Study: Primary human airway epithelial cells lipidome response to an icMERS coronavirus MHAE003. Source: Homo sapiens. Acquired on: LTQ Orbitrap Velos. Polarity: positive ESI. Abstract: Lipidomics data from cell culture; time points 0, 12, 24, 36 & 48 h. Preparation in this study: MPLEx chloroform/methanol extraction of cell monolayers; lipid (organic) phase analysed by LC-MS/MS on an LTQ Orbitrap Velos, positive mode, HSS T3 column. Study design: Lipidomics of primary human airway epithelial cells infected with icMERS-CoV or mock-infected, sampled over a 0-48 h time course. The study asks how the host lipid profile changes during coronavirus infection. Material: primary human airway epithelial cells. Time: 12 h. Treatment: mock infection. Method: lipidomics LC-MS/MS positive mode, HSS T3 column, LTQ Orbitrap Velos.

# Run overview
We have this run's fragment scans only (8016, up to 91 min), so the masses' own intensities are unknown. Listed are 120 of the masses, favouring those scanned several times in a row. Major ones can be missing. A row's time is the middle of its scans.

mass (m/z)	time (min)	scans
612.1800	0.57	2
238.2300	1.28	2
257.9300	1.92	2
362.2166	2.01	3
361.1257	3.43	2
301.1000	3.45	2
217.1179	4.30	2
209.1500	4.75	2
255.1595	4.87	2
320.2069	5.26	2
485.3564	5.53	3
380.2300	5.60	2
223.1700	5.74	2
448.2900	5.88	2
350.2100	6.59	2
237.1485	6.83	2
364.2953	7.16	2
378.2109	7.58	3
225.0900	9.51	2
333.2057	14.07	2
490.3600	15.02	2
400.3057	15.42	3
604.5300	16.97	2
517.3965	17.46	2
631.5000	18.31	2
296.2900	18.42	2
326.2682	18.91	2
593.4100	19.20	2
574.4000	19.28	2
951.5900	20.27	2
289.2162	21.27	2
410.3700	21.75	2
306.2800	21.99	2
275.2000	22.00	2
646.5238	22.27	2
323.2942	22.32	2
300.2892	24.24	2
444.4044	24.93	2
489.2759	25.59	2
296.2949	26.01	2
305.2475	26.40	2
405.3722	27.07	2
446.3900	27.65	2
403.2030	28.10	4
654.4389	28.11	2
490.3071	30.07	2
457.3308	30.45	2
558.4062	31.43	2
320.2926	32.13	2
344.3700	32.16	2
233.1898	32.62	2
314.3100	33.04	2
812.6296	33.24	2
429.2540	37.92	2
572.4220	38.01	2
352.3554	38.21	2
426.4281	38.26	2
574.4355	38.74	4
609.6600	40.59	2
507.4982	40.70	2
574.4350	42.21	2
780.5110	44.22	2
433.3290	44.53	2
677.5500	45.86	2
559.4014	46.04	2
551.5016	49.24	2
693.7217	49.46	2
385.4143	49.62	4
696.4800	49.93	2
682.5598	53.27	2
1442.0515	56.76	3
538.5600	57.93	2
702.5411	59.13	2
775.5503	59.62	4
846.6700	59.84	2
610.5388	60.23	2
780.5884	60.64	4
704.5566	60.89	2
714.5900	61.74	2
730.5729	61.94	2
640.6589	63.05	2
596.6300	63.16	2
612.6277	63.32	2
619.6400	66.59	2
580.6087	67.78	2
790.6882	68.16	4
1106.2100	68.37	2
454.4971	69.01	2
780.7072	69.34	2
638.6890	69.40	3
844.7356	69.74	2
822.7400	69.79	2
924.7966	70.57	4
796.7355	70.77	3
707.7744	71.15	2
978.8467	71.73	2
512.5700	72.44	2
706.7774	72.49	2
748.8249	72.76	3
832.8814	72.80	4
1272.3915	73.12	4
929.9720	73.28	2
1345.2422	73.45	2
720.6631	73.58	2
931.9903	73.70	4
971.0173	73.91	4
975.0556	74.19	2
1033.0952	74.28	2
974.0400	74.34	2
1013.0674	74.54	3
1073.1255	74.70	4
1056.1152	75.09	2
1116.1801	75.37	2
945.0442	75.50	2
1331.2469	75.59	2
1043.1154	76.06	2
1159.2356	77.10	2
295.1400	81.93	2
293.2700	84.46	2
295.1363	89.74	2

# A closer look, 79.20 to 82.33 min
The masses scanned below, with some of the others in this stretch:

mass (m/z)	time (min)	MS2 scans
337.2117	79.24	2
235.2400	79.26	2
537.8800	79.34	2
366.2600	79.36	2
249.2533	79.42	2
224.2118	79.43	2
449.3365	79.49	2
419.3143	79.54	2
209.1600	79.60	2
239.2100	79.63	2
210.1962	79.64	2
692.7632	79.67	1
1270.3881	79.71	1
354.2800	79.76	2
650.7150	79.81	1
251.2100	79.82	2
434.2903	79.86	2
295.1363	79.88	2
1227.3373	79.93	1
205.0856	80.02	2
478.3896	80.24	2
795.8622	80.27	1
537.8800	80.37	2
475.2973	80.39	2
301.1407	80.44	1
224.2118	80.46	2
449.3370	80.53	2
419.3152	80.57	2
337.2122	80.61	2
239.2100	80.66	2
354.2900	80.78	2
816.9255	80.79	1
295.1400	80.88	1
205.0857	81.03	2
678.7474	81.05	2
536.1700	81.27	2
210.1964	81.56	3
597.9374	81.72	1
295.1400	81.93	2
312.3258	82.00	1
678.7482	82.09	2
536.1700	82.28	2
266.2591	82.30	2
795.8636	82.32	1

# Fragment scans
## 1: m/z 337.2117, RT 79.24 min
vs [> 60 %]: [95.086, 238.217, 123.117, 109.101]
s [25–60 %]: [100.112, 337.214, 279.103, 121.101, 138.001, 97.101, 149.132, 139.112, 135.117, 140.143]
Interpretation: By mass alone: 140.143 C9H18N+, 135.117 C10H15+, 123.117 C9H15+, 121.101 C9H13+, 109.101 C8H13+, 100.112 C6H14N+, 97.101 C7H13+, 95.086 C7H11+. Tentative formulas, best first: C18H29N2O4+, score 0.29.

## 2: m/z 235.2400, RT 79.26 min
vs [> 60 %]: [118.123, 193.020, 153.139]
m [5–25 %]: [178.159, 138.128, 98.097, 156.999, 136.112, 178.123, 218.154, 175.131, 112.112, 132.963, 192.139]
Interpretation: Possibly a dimer of the ion at 118.123. By mass alone: 118.123 C6H16NO+.

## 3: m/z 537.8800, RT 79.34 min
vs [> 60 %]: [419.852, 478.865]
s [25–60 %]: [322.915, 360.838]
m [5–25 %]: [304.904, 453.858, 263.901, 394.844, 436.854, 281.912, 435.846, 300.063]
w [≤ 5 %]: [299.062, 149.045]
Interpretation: Likely inorganic or metal-containing ion.

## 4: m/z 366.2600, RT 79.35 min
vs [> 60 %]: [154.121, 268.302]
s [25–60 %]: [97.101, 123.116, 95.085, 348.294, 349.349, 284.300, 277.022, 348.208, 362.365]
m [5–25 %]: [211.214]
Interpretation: By mass alone: 123.116 C9H15+, 97.101 C7H13+, 95.085 C7H11+.

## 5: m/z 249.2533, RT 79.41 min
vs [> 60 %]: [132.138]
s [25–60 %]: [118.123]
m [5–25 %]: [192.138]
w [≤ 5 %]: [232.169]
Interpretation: By mass alone: 132.138 C7H18NO+, 118.123 C6H16NO+.

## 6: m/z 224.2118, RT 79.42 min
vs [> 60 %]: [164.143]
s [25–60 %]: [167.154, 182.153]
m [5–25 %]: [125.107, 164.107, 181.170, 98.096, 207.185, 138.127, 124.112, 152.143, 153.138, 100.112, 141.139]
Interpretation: C13H26N3+; most likely C13H25N3 as [M+H]+. No structure assigned.
Candidates for C13H25N3 [M+H]+, with the chance of each: CC(C)C1N2CC3(C)CN1CC(C)(C2)C3N: 0.11; not listed: 0.89
Peak assignments: 98.096 = C6H12N+ (loss of C7H14N2); 100.112 = C6H14N+ (loss of C7H12N2); 124.112 = C8H14N+ (loss of C5H12N2); 125.107 = C7H13N2+ (loss of C6H13N); 138.127 = C9H16N+ (loss of C4H10N2); 141.139 = C8H17N2+ (loss of C5H9N); 152.143 = C10H18N+ (loss of C3H8N2); 153.138 = C9H17N2+ (loss of C4H9N); 164.143 = C11H18N+ (loss of C2H8N2); 167.154 = C10H19N2+ (loss of C3H7N); 181.170 = C11H21N2+ (loss of C2H5N); 207.185 = C13H23N2+ (loss of NH3)

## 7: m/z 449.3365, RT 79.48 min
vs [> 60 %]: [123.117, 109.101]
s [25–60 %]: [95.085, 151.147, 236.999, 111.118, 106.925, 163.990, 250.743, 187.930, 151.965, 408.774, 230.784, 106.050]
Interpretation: Ion formula probably C26H45N2O4+.

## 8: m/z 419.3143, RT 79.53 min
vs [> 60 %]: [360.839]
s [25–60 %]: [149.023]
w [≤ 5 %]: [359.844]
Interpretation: C26H43O4+; most likely C26H42O4 as [M+H]+. No structure assigned. Much of the strong signal is not assigned to this ion.

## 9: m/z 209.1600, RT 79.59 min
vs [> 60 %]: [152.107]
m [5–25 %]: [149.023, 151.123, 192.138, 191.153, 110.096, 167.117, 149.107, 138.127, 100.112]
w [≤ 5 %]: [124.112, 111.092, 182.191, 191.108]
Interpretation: Unknown.

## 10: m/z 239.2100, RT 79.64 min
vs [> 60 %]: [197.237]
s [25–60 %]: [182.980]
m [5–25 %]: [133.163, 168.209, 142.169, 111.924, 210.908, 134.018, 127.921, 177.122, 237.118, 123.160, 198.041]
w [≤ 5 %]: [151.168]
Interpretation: Composition C14H27N2O+; not identified further. A better scan would help confirm this. Much of the strong signal is not assigned to this ion.

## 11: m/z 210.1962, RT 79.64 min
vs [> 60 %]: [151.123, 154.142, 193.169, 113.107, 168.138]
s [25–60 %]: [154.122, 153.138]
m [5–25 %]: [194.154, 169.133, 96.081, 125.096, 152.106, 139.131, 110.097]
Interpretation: C12H24N3+; most likely C12H23N3 as [M+H]+. No structure assigned. A better scan would help confirm this.
Peak assignments: 96.081 = C6H10N+ (loss of C6H14N2); 110.097 = C7H12N+ (loss of C5H12N2); 113.107 = C6H13N2+ (loss of C6H11N); 151.123 = C9H15N2+ (loss of C3H9N); 153.138 = C9H17N2+ (loss of C3H7N); 193.169 = C12H21N2+ (loss of NH3)

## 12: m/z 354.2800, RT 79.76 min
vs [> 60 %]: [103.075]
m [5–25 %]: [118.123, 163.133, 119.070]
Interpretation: By mass alone: 163.133 C8H19O3+, 119.070 C5H11O3+, 118.123 C6H16NO+.

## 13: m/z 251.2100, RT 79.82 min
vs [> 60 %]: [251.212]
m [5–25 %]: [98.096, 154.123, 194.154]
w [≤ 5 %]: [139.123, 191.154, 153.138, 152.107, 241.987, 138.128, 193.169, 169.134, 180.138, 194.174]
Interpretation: Tentative formulas, best first: C15H27N2O+, score 0.77. Top candidate: [M+H]+ of C15H26N2O. Under C15H27N2O+: peaks explained: 194.154 C12H20NO+, 193.169 C12H21N2+, 191.154 C12H19N2+, 180.138 C11H18NO+, 169.134 C9H17N2O+, 154.123 C9H16NO+, 153.138 C9H17N2+, 152.107 C9H14NO+, 139.123 C8H15N2+, 138.128 C9H16N+, 98.096 C6H12N+.

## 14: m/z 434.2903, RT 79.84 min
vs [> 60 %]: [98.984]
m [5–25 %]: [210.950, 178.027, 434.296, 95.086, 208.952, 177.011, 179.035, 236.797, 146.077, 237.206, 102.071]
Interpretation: Ion formula probably C25H40NO5+. A better scan would help confirm this.

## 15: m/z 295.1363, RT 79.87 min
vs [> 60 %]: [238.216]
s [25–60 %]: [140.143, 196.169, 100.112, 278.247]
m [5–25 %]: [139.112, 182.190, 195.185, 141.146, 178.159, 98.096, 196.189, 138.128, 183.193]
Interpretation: By mass alone: 100.112 C6H14N+, 98.096 C6H12N+.

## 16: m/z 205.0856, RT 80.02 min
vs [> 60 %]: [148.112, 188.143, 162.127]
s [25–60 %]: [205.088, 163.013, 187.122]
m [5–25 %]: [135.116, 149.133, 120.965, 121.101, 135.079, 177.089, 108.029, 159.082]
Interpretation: Ion formula probably C12H13O3+. This spectrum alone may not be enough to confirm it.

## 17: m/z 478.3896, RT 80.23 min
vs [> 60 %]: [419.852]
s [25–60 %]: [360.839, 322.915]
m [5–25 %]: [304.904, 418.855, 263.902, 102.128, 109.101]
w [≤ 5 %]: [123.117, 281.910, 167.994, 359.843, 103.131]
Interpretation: By mass alone: 109.101 C8H13+, 102.128 C6H16N+.

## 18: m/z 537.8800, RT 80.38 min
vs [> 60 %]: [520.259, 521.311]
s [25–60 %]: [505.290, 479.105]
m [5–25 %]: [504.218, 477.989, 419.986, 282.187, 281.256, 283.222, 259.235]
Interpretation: Likely inorganic or metal-containing ion. A better scan would help confirm this.

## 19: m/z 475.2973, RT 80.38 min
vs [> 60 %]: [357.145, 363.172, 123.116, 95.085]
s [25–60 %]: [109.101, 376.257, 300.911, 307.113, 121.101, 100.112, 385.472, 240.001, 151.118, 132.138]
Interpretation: By mass alone: 132.138 C7H18NO+, 123.116 C9H15+, 121.101 C9H13+, 109.101 C8H13+, 100.112 C6H14N+, 95.085 C7H11+.

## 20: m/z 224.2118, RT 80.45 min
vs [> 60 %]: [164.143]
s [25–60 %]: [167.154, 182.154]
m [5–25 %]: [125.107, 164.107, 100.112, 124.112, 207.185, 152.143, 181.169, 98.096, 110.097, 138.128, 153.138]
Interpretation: C13H26N3+; most likely C13H25N3 as [M+H]+. No structure assigned.
Candidates for C13H25N3 [M+H]+, with the chance of each: CC(C)C1N2CC3(C)CN1CC(C)(C2)C3N: 0.11; not listed: 0.89
Peak assignments: 98.096 = C6H12N+ (loss of C7H14N2); 100.112 = C6H14N+ (loss of C7H12N2); 110.097 = C7H12N+ (loss of C6H14N2); 124.112 = C8H14N+ (loss of C5H12N2); 125.107 = C7H13N2+ (loss of C6H13N); 138.128 = C9H16N+ (loss of C4H10N2); 152.143 = C10H18N+ (loss of C3H8N2); 153.138 = C9H17N2+ (loss of C4H9N); 164.143 = C11H18N+ (loss of C2H8N2); 167.154 = C10H19N2+ (loss of C3H7N); 181.169 = C11H21N2+ (loss of C2H5N); 207.185 = C13H23N2+ (loss of NH3)

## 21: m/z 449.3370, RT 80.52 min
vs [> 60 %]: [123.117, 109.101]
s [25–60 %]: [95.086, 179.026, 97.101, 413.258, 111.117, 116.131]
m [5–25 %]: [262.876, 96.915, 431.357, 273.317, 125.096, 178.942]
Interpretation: Ion formula probably C26H45N2O4+. A better scan would help confirm this.
Peak assignments: 95.086 = C7H11+; 97.101 = C7H13+; 109.101 = C8H13+; 111.117 = C8H15+; 123.117 = C9H15+; 125.096 = C8H13O+

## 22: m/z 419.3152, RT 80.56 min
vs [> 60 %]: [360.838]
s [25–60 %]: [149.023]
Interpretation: C26H43O4+; most likely C26H42O4 as [M+H]+. No structure assigned. Much of the strong signal is not assigned to this ion.

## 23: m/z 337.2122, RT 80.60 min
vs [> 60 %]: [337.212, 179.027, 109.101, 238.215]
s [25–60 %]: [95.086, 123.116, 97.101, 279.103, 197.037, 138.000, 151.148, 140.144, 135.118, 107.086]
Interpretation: By mass alone: 151.148 C11H19+, 140.144 C9H18N+, 135.118 C10H15+, 123.116 C9H15+, 109.101 C8H13+, 107.086 C8H11+, 97.101 C7H13+, 95.086 C7H11+.

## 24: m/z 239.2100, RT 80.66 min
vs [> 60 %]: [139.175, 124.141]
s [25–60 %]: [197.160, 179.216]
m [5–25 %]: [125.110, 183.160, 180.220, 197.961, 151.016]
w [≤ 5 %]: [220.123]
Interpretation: Composition C14H27N2O+; not identified further. A better scan would help confirm this. Much of the strong signal is not assigned to this ion.

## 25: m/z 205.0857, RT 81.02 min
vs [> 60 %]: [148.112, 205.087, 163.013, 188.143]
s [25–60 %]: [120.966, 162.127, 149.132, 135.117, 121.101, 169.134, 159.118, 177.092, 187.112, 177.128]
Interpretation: Ion formula probably C12H13O3+. This spectrum alone may not be enough to confirm it.

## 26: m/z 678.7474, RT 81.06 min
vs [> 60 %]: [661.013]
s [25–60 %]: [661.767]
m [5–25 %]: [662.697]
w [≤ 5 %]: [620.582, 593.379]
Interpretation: Likely inorganic or metal-containing ion. A better scan would help confirm this.

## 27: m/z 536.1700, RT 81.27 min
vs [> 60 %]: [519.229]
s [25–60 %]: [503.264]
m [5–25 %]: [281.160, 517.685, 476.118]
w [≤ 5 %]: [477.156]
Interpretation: Likely siloxane background ion. A better scan would help confirm this.

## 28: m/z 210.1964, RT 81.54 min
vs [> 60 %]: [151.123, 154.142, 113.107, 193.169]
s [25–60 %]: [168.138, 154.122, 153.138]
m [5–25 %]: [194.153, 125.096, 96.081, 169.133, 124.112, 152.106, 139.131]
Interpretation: C12H24N3+; most likely C12H23N3 as [M+H]+. No structure assigned. A better scan would help confirm this.
Peak assignments: 96.081 = C6H10N+ (loss of C6H14N2); 113.107 = C6H13N2+ (loss of C6H11N); 124.112 = C8H14N+ (loss of C4H10N2); 151.123 = C9H15N2+ (loss of C3H9N); 153.138 = C9H17N2+ (loss of C3H7N); 193.169 = C12H21N2+ (loss of NH3)

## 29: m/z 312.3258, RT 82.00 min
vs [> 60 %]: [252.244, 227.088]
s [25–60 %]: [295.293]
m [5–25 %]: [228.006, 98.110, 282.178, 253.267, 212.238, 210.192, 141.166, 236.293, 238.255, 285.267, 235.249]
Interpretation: Ion formula probably C20H42NO+. Much of the strong signal is not assigned to this ion.

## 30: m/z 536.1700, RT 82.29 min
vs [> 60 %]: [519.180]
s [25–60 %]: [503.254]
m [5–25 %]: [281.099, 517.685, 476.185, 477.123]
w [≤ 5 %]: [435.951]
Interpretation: Likely siloxane background ion. A better scan would help confirm this.

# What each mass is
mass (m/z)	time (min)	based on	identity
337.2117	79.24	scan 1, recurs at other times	unknown (perhaps background, or a peak's tail)
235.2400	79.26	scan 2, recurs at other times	unknown (perhaps background, or a peak's tail)
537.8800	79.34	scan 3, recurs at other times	probably an inorganic or metal-containing ion (perhaps background, or a peak's tail)
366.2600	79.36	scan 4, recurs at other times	unknown (perhaps background, or a peak's tail)
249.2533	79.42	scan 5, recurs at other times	unknown (perhaps background, or a peak's tail)
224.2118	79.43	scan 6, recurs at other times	probably C13H25N3 [M+H]+ (perhaps background, or a peak's tail)
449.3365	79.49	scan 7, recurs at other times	tentatively C26H45N2O4+ (perhaps background, or a peak's tail)
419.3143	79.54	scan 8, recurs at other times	probably C26H42O4 [M+H]+ (the spectrum may be mixed) (perhaps background, or a peak's tail)
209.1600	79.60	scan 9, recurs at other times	unknown (perhaps background, or a peak's tail)
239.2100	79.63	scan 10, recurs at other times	probably C14H27N2O+ (the spectrum may be mixed) (perhaps background, or a peak's tail)
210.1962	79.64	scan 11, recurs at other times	probably C12H23N3 [M+H]+ (perhaps background, or a peak's tail)
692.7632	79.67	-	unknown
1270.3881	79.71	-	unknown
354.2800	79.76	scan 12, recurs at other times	unknown (perhaps background, or a peak's tail)
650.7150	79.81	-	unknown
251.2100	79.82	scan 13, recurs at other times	unknown (perhaps background, or a peak's tail)
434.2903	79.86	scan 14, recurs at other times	tentatively C25H40NO5+ (perhaps background, or a peak's tail)
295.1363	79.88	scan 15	unknown
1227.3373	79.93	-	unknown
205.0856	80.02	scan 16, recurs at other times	tentatively C12H13O3+ (perhaps background, or a peak's tail)
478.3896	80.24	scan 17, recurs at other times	unknown (perhaps background, or a peak's tail)
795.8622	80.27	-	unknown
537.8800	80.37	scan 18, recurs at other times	probably an inorganic or metal-containing ion (perhaps background, or a peak's tail)
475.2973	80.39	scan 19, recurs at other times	unknown (perhaps background, or a peak's tail)
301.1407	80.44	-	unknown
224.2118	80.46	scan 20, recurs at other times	probably C13H25N3 [M+H]+ (perhaps background, or a peak's tail)
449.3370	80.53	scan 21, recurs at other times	tentatively C26H45N2O4+ (perhaps background, or a peak's tail)
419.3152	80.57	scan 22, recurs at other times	probably C26H42O4 [M+H]+ (the spectrum may be mixed) (perhaps background, or a peak's tail)
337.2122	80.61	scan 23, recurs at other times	unknown (perhaps background, or a peak's tail)
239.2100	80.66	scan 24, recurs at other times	probably C14H27N2O+ (the spectrum may be mixed) (perhaps background, or a peak's tail)
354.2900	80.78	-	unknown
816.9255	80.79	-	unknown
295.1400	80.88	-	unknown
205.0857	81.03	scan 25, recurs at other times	tentatively C12H13O3+ (perhaps background, or a peak's tail)
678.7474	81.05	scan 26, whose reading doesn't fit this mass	unknown
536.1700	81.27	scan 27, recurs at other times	probably a siloxane background ion (perhaps background, or a peak's tail)
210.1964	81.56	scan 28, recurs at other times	probably C12H23N3 [M+H]+ (perhaps background, or a peak's tail)
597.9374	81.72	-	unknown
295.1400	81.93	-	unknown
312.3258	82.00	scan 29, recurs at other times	tentatively C20H42NO+ (the spectrum may be mixed) (perhaps background, or a peak's tail)
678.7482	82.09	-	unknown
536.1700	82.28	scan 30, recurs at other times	probably a siloxane background ion (perhaps background, or a peak's tail)
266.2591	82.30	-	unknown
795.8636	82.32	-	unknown